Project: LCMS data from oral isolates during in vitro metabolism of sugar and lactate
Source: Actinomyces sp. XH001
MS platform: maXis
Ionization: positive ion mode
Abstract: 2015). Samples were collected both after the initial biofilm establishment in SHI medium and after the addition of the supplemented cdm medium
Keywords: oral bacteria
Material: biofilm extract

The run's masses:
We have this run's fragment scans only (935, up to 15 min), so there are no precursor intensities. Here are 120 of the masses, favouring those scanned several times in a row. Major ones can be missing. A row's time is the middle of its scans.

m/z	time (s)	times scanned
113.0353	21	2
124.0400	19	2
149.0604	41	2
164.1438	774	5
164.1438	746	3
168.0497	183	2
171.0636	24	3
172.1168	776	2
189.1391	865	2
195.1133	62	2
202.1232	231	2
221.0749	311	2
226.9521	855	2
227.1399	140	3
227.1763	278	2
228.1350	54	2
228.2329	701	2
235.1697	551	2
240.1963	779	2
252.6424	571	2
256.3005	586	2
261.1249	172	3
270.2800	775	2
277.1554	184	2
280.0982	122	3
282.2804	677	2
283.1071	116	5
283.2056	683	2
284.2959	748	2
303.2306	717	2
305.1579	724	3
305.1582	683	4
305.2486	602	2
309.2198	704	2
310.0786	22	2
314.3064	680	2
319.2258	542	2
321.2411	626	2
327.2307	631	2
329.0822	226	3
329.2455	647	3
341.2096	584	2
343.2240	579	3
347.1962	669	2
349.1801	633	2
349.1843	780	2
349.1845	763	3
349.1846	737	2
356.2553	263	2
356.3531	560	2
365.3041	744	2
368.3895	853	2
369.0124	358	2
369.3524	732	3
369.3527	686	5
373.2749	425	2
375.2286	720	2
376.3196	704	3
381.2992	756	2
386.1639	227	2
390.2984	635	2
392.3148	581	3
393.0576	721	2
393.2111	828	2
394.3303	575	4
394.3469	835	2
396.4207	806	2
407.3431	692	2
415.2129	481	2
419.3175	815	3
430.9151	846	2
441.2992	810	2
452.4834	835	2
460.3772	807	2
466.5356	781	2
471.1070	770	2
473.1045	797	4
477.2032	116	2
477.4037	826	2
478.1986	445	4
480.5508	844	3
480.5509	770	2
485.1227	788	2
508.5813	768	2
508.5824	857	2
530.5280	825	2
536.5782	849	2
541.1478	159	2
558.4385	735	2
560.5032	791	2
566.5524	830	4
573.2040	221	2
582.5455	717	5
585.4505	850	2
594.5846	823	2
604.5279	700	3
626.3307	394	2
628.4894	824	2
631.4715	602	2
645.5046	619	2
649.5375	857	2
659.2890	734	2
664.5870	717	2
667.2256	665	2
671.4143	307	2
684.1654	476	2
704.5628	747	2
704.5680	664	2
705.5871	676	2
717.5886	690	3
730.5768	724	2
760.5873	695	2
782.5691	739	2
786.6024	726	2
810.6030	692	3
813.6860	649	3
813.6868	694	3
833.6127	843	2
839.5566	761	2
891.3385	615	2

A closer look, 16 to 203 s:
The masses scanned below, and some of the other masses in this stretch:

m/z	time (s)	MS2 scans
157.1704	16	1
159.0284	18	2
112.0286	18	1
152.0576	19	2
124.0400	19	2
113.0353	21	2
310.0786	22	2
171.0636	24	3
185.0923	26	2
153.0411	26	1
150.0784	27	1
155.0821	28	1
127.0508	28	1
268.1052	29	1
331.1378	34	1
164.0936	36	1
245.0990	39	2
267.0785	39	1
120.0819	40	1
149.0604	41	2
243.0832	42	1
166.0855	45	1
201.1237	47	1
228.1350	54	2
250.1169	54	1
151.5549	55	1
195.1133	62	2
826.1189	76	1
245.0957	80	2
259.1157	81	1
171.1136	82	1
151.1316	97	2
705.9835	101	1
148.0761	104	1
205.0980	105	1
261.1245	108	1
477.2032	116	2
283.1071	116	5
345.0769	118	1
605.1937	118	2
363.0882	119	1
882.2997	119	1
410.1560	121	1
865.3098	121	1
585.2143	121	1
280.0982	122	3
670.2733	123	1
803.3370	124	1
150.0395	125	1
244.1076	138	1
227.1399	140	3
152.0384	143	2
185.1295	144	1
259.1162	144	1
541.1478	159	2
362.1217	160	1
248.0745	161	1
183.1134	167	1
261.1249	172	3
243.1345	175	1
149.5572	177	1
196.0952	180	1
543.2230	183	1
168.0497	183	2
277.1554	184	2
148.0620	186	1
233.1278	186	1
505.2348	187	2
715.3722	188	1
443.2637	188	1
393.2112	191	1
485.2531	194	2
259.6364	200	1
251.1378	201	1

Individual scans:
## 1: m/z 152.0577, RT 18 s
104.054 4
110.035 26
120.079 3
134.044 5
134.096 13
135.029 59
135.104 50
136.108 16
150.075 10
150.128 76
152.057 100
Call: Ion formula C5H6N5O+; adduct and structure open.

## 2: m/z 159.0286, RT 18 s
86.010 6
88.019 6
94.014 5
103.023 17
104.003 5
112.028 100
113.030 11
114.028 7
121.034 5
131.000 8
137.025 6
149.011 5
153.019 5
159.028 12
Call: Best ion formula, uncertain: C5H4N4NaO+. This ion alone may not settle the call. Much of the strong signal is not assigned to this ion.

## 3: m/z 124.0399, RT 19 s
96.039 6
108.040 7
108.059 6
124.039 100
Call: Best ion formula, uncertain: C6H6NO2+.

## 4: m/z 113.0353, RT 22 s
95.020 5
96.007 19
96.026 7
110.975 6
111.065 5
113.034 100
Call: C4H5N2O2+; most likely C4H4N2O2 as [M+H]+. No structure assigned.

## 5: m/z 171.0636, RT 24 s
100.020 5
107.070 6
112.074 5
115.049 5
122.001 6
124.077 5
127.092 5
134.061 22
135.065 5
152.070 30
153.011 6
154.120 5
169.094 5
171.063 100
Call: No confident formula. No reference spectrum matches.

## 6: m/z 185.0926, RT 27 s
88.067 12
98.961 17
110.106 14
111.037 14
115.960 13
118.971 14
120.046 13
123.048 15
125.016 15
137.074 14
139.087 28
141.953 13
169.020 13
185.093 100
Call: Best ion formula, uncertain: C8H13N2O3+. Much of the strong signal is not assigned to this ion.

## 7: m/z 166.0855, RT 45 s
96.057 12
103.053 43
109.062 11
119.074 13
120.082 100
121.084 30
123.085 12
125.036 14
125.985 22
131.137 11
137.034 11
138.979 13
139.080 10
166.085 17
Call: Best ion formula, uncertain: C9H12NO2+. Estimated probability 0.79.
Peaks: 166.085 precursor | 120.082 C8H10N+ loss of CH2O2 | 103.053 C8H7+ loss of CH5NO2

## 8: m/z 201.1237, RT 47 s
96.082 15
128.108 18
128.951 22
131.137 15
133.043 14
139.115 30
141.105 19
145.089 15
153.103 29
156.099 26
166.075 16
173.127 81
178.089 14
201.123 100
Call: Best ion formula, uncertain: C9H17N2O3+. Much of the strong signal is not assigned to this ion.

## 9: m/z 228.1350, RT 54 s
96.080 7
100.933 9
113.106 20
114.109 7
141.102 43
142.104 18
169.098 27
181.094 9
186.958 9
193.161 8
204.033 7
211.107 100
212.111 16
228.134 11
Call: Best ion formula, uncertain: C10H18N3O3+. Estimated probability 0.60.
Structure candidates for C10H17N3O3 [M+H]+, most likely first: CC(C)CC1NC(=O)C(CC(N)=O)NC1=O (14%) | Cordycedipeptide A, CCC(C)C1NC(=O)C(CC(N)=O)NC1=O (8%) | NC(CO)C(=O)N1CCCCC12CNC2=O (4%) | none of these (74%)
Peaks: 228.134 precursor | 211.107 C10H15N2O3+ loss of NH3 | 169.098 C8H13N2O2+ loss of C2H5NO | 141.102 C7H13N2O+ loss of C3H5NO2 | 113.106 C6H13N2+ | 96.080 C6H10N+

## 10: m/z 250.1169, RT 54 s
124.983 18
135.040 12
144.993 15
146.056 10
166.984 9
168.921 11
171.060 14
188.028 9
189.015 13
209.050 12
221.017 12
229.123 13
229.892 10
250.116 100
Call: Best ion formula, uncertain: C10H17N3NaO3+. This ion alone may not settle the call.

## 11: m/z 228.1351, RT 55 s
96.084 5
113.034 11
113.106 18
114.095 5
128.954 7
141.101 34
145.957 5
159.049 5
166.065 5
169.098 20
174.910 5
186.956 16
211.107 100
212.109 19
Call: Best ion formula, uncertain: C10H18N3O3+. Estimated probability 0.63.
Structure candidates for C10H17N3O3 [M+H]+, most likely first: NC(=O)CC(N)C(=O)N1CC2CCC(C1)O2 (9%) | CC(C)CC1NC(=O)C(CC(N)=O)NC1=O (8%) | Cordycedipeptide A, CCC(C)C1NC(=O)C(CC(N)=O)NC1=O (6%) | none of these (77%)
Peaks: 211.107 C10H15N2O3+ loss of NH3 | 169.098 C8H13N2O2+ loss of C2H5NO | 141.101 C7H13N2O+ loss of C3H5NO2 | 113.106 C6H13N2+ | 113.034 C4H5N2O2+

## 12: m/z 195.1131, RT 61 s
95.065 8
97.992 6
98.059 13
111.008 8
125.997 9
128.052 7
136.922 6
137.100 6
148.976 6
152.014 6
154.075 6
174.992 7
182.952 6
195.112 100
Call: Best ion formula, uncertain: C10H15N2O2+. A better scan would help confirm this.

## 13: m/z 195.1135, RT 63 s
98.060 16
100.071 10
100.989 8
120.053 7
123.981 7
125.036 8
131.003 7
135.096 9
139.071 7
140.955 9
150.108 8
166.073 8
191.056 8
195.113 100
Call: Best ion formula, uncertain: C10H15N2O2+. A better scan would help confirm this.

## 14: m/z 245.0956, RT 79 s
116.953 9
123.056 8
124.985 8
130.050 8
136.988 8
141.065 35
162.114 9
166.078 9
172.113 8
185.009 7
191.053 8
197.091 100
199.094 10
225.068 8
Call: [M+H]+ of C10H16N2O3S; a weak lead is CSCCC1NC(=O)C2CC(O)CN2C1=O or something close to it. A better scan would help confirm this. Estimated probability 0.51.
Peaks: 197.091 C9H13N2O3+ loss of CH4S | 141.065 C6H9N2O2+ | 130.050 C5H8NO3+ | 123.056 C6H7N2O+

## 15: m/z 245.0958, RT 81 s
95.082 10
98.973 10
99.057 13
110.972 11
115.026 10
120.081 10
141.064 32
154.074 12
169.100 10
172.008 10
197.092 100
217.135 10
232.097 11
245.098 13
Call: C10H17N2O3S+; most likely C10H16N2O3S as [M+H]+. No structure assigned. A better scan would help confirm this. Estimated probability 0.81.
Structure candidates for C10H16N2O3S [M+H]+, most likely first: CSCCC1NC(=O)C2CC(O)CN2C1=O (48%) | none of these (52%)
Peaks: 245.098 precursor | 197.092 C9H13N2O3+ loss of CH4S | 141.064 C6H9N2O2+ | 120.081 C8H10N+ | 99.057 C4H7N2O+

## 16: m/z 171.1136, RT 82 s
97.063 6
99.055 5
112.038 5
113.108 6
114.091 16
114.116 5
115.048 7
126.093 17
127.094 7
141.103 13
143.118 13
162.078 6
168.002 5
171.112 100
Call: Best ion formula, uncertain: C8H15N2O2+.

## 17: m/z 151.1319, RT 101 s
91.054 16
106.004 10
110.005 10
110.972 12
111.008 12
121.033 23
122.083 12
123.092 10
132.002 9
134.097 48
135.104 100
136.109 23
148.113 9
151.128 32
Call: No confident formula. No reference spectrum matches.

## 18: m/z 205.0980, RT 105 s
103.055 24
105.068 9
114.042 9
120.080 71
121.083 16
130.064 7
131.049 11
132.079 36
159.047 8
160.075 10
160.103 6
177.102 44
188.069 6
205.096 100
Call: C11H13N2O2+; most likely C11H12N2O2 as [M+H]+. No structure assigned. Estimated probability 0.88.
Peaks: 205.096 precursor | 188.069 C11H10NO2+ loss of NH3 | 177.102 C10H13N2O+ loss of CO | 160.075 C10H10NO+ loss of CH3NO | 132.079 C9H10N+ loss of C2H3NO2 | 131.049 C9H7O+ loss of C2H6N2O | 130.064 C9H8N+ loss of C2H5NO2 | 120.080 C8H10N+ loss of C3H3NO2 | 103.055 C8H7+

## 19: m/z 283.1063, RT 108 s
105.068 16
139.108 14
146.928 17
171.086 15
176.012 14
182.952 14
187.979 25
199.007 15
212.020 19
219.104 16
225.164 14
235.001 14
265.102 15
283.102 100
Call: Ion formula C14H16N2NaO3+; adduct and structure open. This ion alone may not settle the call. Much of the strong signal is not assigned to this ion.

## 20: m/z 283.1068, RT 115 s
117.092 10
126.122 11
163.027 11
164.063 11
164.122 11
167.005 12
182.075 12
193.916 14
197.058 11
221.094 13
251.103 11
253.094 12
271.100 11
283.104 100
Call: Ion formula C14H16N2NaO3+; adduct and structure open. This ion alone may not settle the call.

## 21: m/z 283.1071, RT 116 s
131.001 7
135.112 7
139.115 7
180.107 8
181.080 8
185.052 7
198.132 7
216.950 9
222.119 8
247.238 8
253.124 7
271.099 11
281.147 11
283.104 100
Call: Ion formula C14H16N2NaO3+; adduct and structure open. This ion alone may not settle the call.

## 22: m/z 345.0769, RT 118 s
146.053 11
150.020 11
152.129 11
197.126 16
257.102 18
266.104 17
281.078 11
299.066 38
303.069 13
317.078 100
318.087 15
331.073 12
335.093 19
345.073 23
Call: Losses from the precursor: CO to 317.078. Formula candidates: C13H17N2O7S+ 0.11. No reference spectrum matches.

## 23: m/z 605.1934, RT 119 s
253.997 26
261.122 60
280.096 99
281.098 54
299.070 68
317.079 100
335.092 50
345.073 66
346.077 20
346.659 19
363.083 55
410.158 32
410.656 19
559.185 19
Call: Losses from the precursor: CH2O2 to 559.185. Formula candidates: C35H29N2O8+ 0.11. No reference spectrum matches.

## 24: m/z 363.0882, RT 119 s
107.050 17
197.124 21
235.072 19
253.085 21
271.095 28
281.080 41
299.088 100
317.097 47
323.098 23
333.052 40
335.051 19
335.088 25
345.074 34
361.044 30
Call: Best ion formula, uncertain: C21H15O6+. A better scan would help confirm this. Much of the strong signal is not assigned to this ion.

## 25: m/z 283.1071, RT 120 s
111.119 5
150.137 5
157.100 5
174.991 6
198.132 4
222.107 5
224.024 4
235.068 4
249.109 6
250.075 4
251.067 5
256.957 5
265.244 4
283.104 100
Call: Ion formula C14H16N2NaO3+; adduct and structure open. This ion alone may not settle the call.

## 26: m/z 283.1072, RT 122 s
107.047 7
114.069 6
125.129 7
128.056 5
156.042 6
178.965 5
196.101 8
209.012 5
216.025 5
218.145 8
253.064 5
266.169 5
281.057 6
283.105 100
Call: Ion formula C14H16N2NaO3+; adduct and structure open. This ion alone may not settle the call.

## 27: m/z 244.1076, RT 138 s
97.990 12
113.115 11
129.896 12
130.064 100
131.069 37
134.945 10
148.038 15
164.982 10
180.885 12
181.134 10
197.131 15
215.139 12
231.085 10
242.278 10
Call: Best ion formula, uncertain: C13H14N3O2+. A better scan would help confirm this. Estimated probability 0.73.
Peaks: 148.038 C8H6NO2+ loss of C5H8N2 | 130.064 C9H8N+

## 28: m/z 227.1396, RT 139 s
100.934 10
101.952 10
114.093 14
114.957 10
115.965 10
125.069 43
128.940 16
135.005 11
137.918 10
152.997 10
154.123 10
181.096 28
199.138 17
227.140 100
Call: Ion formula C11H19N2O3+; adduct and structure open. A better scan would help confirm this.

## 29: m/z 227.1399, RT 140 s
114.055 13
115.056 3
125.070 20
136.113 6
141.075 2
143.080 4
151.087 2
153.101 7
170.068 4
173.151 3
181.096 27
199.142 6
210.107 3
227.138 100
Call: Best ion formula, uncertain: C11H19N2O3+. Estimated probability 0.60.
Peaks: 227.138 precursor | 199.142 C10H19N2O2+ loss of CO | 181.096 C9H13N2O2+ loss of C2H6O | 153.101 C8H13N2O+ loss of C3H6O2 | 151.087 C8H11N2O+ loss of C3H8O2 | 143.080 C6H11N2O2+ loss of C5H8O | 136.113 C9H14N+ loss of C2H5NO3 | 125.070 C6H9N2O+ | 114.055 C5H8NO2+

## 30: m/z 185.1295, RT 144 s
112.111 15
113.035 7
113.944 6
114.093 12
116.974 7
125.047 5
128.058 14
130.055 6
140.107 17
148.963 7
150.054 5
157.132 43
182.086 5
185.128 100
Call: Best ion formula, uncertain: C9H17N2O2+. Estimated probability 0.59.
Structure candidates for C9H16N2O2 [M+H]+, most likely first: 3-methyl-6-(2-methylpropyl)piperazine-2,5-dione, CC(C)CC1NC(=O)C(C)NC1=O (9%) | 3-[(2S)-Butan-2-yl]-6-methylpiperazine-2,5-dione, CCC(C)C1NC(=O)C(C)NC1=O (6%) | none of these (85%)
Peaks: 185.128 precursor | 157.132 C8H17N2O+ loss of CO | 140.107 C8H14NO+ loss of CH3NO | 113.035 C4H5N2O2+ loss of C5H12 | 112.111 C7H14N+ loss of C2H3NO2

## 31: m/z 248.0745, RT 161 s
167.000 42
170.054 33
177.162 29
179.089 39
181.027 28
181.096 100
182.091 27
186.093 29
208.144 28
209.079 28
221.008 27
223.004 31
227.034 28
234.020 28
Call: Fragments with one fitting formula: 170.054 C6H8N3O3+. No confident formula. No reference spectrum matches.

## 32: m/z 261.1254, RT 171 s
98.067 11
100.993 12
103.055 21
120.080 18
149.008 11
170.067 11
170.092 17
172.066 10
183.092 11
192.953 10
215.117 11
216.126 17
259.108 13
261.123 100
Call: Best ion formula, uncertain: C14H17N2O3+.

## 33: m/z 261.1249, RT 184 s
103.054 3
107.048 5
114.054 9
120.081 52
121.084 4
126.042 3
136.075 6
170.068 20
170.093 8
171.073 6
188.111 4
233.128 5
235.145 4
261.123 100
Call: Best ion formula, uncertain: C14H17N2O3+. Estimated probability 0.88. Class: Carboxylic acids and derivatives.
Peaks: 261.123 precursor | 233.128 C13H17N2O2+ loss of CO | 136.075 C8H10NO+ | 120.081 C8H10N+ | 114.054 C5H8NO2+ | 107.048 C7H7O+ | 103.054 C8H7+

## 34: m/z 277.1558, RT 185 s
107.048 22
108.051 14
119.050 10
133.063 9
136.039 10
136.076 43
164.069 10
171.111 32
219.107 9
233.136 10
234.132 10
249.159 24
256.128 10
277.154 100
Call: C15H21N2O3+; most likely C15H20N2O3 as [M+H]+. No structure assigned. Estimated probability 0.80.
Structure candidates for C15H20N2O3 [M+H]+, most likely first: Cyclo(Tyr-Leu), CC(C)CC1NC(=O)C(Cc2ccc(O)cc2)NC1=O (8%) | CCC(C)C1NC(=O)C(Cc2ccc(O)cc2)NC1=O (4%) | none of these (88%)
Peaks: 277.154 precursor | 249.159 C14H21N2O2+ loss of CO | 171.111 C8H15N2O2+ | 164.069 C9H10NO2+ | 136.076 C8H10NO+ | 136.039 C7H6NO2+ | 133.063 C9H9O+ | 119.050 C8H7O+ | 107.048 C7H7O+

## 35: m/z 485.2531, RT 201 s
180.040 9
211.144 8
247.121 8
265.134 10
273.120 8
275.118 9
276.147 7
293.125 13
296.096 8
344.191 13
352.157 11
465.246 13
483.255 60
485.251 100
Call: Losses from the precursor: HF to 465.246. No confident formula. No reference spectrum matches.

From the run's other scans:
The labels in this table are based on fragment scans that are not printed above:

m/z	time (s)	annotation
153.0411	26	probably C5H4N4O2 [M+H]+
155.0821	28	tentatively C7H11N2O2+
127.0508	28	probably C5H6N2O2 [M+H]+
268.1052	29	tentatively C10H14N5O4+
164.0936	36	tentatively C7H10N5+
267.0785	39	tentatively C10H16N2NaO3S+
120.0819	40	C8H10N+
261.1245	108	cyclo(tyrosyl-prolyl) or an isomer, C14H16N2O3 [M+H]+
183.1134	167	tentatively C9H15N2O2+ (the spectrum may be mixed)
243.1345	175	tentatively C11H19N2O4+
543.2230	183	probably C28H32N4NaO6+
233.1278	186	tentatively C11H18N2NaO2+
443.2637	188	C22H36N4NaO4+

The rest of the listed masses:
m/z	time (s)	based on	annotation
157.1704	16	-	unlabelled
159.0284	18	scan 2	tentatively C5H4N4NaO+ (the spectrum may be mixed)
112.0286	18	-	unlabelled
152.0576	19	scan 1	probably C5H6N5O+
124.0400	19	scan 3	tentatively C6H6NO2+
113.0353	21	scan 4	probably C4H4N2O2 [M+H]+
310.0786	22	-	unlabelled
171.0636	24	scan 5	unlabelled
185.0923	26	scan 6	tentatively C8H13N2O3+ (the spectrum may be mixed)
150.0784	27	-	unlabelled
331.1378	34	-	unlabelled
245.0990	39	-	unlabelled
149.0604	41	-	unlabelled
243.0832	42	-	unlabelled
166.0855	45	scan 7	tentatively C9H12NO2+
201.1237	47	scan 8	tentatively C9H17N2O3+ (the spectrum may be mixed)
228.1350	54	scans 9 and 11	tentatively C10H18N3O3+
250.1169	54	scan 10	tentatively C10H17N3NaO3+
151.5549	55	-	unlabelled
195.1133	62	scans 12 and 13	tentatively C10H15N2O2+
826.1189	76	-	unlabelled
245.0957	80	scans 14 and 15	tentatively CSCCC1NC(=O)C2CC(O)CN2C1=O or an isomer, C10H16N2O3S [M+H]+
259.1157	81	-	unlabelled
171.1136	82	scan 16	tentatively C8H15N2O2+
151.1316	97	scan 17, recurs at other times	unlabelled (perhaps background, or a peak's tail)
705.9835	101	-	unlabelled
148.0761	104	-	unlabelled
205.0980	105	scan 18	probably C11H12N2O2 [M+H]+
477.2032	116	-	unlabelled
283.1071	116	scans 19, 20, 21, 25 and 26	probably C14H16N2NaO3+ (the spectrum may be mixed)
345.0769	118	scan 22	unlabelled
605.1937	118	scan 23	unlabelled
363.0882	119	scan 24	tentatively C21H15O6+ (the spectrum may be mixed)
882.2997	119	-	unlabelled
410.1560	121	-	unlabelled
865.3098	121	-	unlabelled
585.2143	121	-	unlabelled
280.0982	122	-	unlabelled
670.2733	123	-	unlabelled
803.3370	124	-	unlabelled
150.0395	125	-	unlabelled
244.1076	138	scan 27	tentatively C13H14N3O2+
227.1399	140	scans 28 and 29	probably C11H19N2O3+
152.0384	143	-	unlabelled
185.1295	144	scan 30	tentatively C9H17N2O2+
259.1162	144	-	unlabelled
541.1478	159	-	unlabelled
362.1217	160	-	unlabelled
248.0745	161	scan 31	unlabelled
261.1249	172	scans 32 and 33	tentatively C14H17N2O3+
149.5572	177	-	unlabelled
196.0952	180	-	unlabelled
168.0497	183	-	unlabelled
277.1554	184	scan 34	probably C15H20N2O3 [M+H]+
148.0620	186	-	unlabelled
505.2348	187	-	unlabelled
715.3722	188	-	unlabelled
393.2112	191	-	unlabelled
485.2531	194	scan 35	unlabelled
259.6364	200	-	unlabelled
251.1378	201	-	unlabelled